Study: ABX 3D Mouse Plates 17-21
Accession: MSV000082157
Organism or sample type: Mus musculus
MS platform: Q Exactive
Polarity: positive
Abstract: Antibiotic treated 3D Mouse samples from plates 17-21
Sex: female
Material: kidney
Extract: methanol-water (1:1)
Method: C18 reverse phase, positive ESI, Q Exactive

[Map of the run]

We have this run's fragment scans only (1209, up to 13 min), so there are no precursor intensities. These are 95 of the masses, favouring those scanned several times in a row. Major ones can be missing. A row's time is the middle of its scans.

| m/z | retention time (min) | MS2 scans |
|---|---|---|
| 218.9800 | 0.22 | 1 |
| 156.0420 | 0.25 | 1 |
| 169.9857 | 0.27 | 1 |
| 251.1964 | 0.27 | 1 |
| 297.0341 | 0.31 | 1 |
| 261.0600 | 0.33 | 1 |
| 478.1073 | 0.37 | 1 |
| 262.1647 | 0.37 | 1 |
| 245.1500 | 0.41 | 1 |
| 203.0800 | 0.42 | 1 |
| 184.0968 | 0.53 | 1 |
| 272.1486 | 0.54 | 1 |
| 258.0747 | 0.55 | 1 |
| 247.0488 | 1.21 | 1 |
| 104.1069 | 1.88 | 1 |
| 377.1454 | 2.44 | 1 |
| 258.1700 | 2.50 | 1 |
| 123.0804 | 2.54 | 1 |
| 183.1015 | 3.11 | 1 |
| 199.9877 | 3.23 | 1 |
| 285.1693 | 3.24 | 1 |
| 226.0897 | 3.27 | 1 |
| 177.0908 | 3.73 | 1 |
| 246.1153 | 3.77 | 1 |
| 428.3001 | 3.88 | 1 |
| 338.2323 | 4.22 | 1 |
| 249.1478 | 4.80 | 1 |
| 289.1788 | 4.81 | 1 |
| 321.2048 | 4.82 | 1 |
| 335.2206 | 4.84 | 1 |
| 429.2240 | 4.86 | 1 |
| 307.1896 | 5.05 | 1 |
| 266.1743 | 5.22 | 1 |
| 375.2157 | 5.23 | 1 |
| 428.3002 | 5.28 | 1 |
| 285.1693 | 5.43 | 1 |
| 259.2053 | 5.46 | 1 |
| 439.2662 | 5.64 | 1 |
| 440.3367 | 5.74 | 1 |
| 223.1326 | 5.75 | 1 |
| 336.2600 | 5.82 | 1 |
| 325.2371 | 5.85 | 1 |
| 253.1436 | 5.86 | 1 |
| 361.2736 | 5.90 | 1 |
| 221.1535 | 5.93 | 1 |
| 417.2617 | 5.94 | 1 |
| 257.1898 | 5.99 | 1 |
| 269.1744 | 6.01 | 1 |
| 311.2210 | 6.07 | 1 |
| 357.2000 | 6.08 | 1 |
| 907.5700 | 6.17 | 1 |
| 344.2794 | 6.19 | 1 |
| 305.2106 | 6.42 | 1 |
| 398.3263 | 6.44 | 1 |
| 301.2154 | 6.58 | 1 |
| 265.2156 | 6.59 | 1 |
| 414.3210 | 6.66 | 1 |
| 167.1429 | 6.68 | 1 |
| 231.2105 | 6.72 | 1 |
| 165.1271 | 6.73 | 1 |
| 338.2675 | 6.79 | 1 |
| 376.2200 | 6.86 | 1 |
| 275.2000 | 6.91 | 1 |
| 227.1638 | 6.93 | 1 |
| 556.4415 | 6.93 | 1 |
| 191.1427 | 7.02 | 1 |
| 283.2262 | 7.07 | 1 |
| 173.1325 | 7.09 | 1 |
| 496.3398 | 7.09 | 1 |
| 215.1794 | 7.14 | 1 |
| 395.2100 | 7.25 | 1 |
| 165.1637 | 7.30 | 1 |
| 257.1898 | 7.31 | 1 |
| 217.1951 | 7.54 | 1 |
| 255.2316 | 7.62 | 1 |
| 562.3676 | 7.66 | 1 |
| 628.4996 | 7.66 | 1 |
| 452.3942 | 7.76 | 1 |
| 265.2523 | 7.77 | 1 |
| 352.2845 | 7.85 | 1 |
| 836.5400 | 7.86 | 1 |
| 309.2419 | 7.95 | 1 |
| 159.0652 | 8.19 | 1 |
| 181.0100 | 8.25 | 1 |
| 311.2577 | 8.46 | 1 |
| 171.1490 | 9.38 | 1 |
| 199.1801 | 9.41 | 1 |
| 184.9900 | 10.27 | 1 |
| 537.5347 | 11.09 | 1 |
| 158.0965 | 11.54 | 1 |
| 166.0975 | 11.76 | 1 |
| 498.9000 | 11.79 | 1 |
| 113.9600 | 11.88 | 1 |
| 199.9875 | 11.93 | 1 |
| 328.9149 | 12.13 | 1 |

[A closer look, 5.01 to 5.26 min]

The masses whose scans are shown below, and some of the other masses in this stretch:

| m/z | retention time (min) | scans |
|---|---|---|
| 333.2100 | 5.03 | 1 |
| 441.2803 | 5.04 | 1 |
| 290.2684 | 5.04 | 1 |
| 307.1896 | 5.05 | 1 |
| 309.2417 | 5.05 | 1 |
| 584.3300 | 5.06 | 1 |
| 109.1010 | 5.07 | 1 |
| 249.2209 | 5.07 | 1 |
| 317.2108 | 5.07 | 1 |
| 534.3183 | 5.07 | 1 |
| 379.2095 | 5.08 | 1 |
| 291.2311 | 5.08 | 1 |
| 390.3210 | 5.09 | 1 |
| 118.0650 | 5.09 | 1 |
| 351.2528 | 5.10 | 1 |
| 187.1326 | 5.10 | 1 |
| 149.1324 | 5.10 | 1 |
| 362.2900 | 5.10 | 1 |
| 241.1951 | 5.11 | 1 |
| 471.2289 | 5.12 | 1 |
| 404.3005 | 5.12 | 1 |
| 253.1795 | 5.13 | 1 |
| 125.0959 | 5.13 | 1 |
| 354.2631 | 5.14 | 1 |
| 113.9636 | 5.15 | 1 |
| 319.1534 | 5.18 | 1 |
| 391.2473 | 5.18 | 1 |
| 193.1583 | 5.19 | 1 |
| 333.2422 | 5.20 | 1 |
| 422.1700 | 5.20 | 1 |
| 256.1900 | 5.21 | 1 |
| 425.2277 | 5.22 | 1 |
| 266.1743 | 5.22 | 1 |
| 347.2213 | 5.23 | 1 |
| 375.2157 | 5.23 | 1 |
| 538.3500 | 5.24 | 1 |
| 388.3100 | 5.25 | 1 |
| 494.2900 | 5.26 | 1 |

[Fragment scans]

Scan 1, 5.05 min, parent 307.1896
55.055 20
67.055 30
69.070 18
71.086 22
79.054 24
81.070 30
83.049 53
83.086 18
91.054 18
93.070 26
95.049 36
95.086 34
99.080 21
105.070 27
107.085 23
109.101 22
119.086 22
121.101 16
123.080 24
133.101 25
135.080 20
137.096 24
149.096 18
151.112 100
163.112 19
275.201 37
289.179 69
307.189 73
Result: Fragments: 289.179 C18H25O3+, 151.112 C10H15O+. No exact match. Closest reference: FA 18:2;O3 ([M+H-H2O]+ 311.2217), shifted by -4.0313 (-H4). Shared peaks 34, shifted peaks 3. Ion formula C18H27O4+. The link is tentative.

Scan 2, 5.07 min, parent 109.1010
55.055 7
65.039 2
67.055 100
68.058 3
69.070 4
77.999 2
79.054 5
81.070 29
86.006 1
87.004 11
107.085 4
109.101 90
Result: Assigned ions: 81.070 C6H9+, 79.054 C6H7+, 67.055 C5H7+, 55.055 C4H7+. Composition C8H13+; not identified further.

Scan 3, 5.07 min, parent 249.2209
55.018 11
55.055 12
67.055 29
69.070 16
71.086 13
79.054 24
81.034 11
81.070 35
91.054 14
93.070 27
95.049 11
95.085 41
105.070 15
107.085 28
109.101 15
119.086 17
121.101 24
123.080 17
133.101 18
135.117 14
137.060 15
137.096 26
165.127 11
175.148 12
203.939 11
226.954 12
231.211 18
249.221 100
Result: Composition C17H29O+; not identified further.

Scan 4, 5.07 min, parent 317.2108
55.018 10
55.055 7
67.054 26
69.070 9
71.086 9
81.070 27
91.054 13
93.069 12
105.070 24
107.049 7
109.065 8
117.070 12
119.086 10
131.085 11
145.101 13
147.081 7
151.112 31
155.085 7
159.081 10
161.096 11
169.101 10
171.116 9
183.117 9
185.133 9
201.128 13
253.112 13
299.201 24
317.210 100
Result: Peaks explained: 299.201 C20H27O2+, 201.128 C14H17O+, 151.112 C10H15O+, 105.070 C8H9+, 81.070 C6H9+, 67.054 C5H7+. Composition C20H29O3+; not identified further.

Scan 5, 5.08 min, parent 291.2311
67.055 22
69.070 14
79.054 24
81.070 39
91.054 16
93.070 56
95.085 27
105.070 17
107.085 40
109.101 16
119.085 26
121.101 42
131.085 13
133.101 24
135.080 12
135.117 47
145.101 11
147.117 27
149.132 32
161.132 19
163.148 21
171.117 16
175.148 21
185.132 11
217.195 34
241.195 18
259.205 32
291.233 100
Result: Peaks explained: 217.195 C16H25+, 135.117 C10H15+, 121.101 C9H13+, 107.085 C8H11+, 93.070 C7H9+, 81.070 C6H9+. Composition C19H31O2+; not identified further. Likely class: Fatty Acyls.

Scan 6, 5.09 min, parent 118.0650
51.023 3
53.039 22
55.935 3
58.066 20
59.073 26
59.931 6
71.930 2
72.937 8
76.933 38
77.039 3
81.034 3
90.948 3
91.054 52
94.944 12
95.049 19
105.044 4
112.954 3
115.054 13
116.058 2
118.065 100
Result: Assigned product ions: 91.054 C7H7+, 53.039 C4H5+, 51.023 C4H3+. Composition C8H8N+; not identified further.

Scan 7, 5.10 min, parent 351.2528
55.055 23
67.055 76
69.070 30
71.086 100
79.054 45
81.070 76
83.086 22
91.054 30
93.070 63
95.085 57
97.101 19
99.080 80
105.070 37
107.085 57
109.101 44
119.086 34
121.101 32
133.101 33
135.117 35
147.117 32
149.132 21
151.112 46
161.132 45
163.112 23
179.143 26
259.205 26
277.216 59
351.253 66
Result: Composition C21H35O4+; not identified further.

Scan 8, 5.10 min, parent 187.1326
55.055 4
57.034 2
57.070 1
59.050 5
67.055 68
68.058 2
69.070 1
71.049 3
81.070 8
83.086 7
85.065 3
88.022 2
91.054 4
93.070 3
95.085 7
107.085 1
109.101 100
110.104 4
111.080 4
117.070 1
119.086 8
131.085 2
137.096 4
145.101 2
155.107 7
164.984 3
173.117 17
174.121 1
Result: Fragment formulas: 109.101 C8H13+, 67.055 C5H7+. Ion C10H19O3+, likely [M+H]+ of C10H18O3; structure open.
Possible structures for C10H18O3 [M+H]+ (probability):
- Methyl 9-oxononanoate, COC(=O)CCCCCCCC=O (0.18)
- something else (0.82)

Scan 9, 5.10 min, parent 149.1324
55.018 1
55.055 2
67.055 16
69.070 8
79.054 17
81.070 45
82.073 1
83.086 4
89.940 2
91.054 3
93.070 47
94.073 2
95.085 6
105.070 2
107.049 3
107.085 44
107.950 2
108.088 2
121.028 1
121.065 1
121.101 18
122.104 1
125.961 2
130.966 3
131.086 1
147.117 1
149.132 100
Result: Assigned product ions: 93.070 C7H9+, 81.070 C6H9+. Composition C11H17+; not identified further.

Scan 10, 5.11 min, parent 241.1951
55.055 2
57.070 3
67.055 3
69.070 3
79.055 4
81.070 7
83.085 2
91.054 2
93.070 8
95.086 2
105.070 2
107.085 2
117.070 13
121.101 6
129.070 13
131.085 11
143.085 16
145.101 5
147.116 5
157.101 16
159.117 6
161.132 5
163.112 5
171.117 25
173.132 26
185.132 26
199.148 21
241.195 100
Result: Peaks explained: 185.132 C14H17+, 173.132 C13H17+. Composition C18H25+; not identified further.

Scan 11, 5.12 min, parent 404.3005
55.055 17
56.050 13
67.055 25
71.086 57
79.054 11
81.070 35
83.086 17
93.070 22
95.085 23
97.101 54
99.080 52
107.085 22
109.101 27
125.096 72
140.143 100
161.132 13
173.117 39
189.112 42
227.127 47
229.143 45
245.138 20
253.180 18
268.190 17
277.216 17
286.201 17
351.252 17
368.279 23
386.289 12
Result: Assigned product ions: 229.143 C12H21O4+, 140.143 C9H18N+, 125.096 C8H13O+, 99.080 C6H11O+, 97.101 C7H13+, 71.086 C5H11+. Tentative composition C21H42NO6+.

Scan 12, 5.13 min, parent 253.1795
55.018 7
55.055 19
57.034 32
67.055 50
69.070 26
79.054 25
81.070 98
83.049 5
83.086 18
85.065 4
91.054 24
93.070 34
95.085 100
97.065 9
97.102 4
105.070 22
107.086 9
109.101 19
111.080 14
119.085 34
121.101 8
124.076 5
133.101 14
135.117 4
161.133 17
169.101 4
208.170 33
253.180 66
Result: Fragment formulas: 95.085 C7H11+, 81.070 C6H9+, 67.055 C5H7+. Composition C15H25O3+; not identified further.

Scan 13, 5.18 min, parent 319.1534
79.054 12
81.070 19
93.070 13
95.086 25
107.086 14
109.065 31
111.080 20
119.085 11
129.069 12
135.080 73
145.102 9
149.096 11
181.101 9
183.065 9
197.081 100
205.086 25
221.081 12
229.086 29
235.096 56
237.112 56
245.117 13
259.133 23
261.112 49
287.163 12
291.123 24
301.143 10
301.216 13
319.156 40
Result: Fragment formulas: 261.112 C15H17O4+, 237.112 C13H17O4+, 235.096 C13H15O4+, 197.081 C10H13O4+, 135.080 C9H11O+, 109.065 C7H9O+. Ion C18H23O5+, likely [M+H]+ of C18H22O5; structure open.

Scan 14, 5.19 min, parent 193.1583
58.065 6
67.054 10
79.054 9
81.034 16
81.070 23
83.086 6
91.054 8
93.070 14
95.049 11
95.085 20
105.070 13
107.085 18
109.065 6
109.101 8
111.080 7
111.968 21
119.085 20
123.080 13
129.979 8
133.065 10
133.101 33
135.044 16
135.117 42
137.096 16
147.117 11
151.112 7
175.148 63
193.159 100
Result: Assigned ions: 175.148 C13H19+, 135.117 C10H15+, 133.101 C10H13+, 119.085 C9H11+, 95.085 C7H11+, 81.070 C6H9+. Ion C13H21O+, likely [M+H]+ of C13H20O; structure open.
Possible structures for C13H20O [M+H]+ (probability):
- Ionone, CC(=O)C=CC1C(C)=CCCC1(C)C (0.20)
- trideca-4,7,10-trien-2-one, CCC=CCC=CCC=CCC(C)=O (0.05)
- 11-methyldodeca-3,5,7-trien-2-one, CC(=O)C=CC=CC=CCCC(C)C (0.04)
- something else (0.71)

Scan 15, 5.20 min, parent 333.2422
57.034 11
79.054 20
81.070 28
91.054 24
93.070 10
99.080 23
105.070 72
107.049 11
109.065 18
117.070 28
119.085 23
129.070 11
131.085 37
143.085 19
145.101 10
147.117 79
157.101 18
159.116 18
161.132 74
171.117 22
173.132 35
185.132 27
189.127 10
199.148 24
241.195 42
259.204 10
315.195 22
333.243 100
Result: Assigned ions: 241.195 C18H25+, 173.132 C13H17+, 161.132 C12H17+, 147.117 C11H15+, 131.085 C10H11+, 105.070 C8H9+. Composition C21H33O3+; not identified further.

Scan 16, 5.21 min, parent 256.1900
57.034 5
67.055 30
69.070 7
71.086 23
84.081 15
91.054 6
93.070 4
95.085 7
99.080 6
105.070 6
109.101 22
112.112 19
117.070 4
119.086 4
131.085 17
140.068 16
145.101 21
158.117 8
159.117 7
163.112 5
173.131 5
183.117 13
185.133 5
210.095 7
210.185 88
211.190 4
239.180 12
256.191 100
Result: Fragments: 210.185 C13H24NO+, 109.101 C8H13+, 71.086 C5H11+, 67.055 C5H7+. Ion C14H26NO3+, likely [M+H]+ of C14H25NO3; structure open.

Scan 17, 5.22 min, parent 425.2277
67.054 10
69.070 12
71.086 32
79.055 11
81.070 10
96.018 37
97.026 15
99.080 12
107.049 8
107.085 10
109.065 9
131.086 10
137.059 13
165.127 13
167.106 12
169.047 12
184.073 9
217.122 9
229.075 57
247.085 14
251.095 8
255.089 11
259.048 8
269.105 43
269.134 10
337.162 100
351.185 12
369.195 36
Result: Small ions: 165.127 C11H17O+, 99.080 C6H11O+, 79.055 C6H7+, 71.086 C5H11+, 69.070 C5H9+.

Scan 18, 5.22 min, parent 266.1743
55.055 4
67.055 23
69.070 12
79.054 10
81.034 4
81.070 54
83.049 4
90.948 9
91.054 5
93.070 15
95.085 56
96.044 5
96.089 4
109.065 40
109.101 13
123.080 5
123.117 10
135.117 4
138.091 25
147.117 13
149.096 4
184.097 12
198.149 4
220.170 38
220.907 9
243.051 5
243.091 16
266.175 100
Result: Assigned ions: 109.065 C7H9O+, 95.085 C7H11+, 81.070 C6H9+. Composition C15H24NO3+; not identified further.

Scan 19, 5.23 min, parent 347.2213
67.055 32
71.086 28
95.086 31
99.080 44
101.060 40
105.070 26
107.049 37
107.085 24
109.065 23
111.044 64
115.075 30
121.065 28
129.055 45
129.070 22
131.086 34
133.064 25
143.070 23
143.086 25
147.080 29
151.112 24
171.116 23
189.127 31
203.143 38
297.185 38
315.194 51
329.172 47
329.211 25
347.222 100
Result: Assigned product ions: 129.055 C6H9O3+, 111.044 C6H7O2+. Composition C21H31O4+; not identified further.
Possible structures for C21H32O5 [M+H-H2O]+ (probability):
- CCCCCC(O)C=CC1C=CC(=O)C1CC(=O)CCCCC(=O)OC (in silico) (0.05)
- CCCCCC(=O)C=CC1C(O)CC(=O)C1CC=CCCCC(=O)OC (0.04)
- something else (0.91)

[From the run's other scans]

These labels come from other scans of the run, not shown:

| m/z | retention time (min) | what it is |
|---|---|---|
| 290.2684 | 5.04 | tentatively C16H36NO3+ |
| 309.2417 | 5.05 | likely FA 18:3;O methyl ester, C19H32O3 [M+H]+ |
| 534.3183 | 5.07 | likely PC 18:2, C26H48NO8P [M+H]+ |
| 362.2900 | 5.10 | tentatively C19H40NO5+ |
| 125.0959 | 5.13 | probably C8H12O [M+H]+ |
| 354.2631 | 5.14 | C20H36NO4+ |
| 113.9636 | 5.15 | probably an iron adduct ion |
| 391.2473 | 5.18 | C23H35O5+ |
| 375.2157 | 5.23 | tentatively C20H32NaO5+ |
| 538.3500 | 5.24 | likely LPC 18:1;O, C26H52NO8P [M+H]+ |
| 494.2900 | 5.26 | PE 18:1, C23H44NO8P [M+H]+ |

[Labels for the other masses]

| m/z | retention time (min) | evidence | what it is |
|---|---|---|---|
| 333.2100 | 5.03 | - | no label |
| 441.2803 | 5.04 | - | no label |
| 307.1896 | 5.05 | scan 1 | C18H27O4+ |
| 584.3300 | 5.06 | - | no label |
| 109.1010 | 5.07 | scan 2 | C8H13+ |
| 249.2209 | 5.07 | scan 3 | C17H29O+ |
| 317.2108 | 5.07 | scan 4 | C20H29O3+ |
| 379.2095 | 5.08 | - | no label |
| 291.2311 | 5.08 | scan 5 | C19H31O2+ |
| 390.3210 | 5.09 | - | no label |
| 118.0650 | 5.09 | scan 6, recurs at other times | probably C8H8N+ (perhaps background, or a peak's tail) |
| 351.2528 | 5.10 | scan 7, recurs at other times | C21H35O4+ (perhaps background, or a peak's tail) |
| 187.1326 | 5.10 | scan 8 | probably C10H18O3 [M+H]+ |
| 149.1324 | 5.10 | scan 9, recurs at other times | C11H17+ (perhaps background, or a peak's tail) |
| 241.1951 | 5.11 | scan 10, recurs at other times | C18H25+ (perhaps background, or a peak's tail) |
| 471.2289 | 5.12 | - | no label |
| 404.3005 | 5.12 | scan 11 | tentatively C21H42NO6+ |
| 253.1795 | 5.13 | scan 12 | C15H25O3+ |
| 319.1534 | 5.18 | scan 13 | probably C18H22O5 [M+H]+ |
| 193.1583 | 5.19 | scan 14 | probably C13H20O [M+H]+ |
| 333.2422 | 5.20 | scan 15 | C21H33O3+ |
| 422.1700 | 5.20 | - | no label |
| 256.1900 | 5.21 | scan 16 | probably C14H25NO3 [M+H]+ |
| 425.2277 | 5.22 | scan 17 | no label |
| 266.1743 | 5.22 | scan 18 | C15H24NO3+ |
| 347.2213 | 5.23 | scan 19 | C21H31O4+ |
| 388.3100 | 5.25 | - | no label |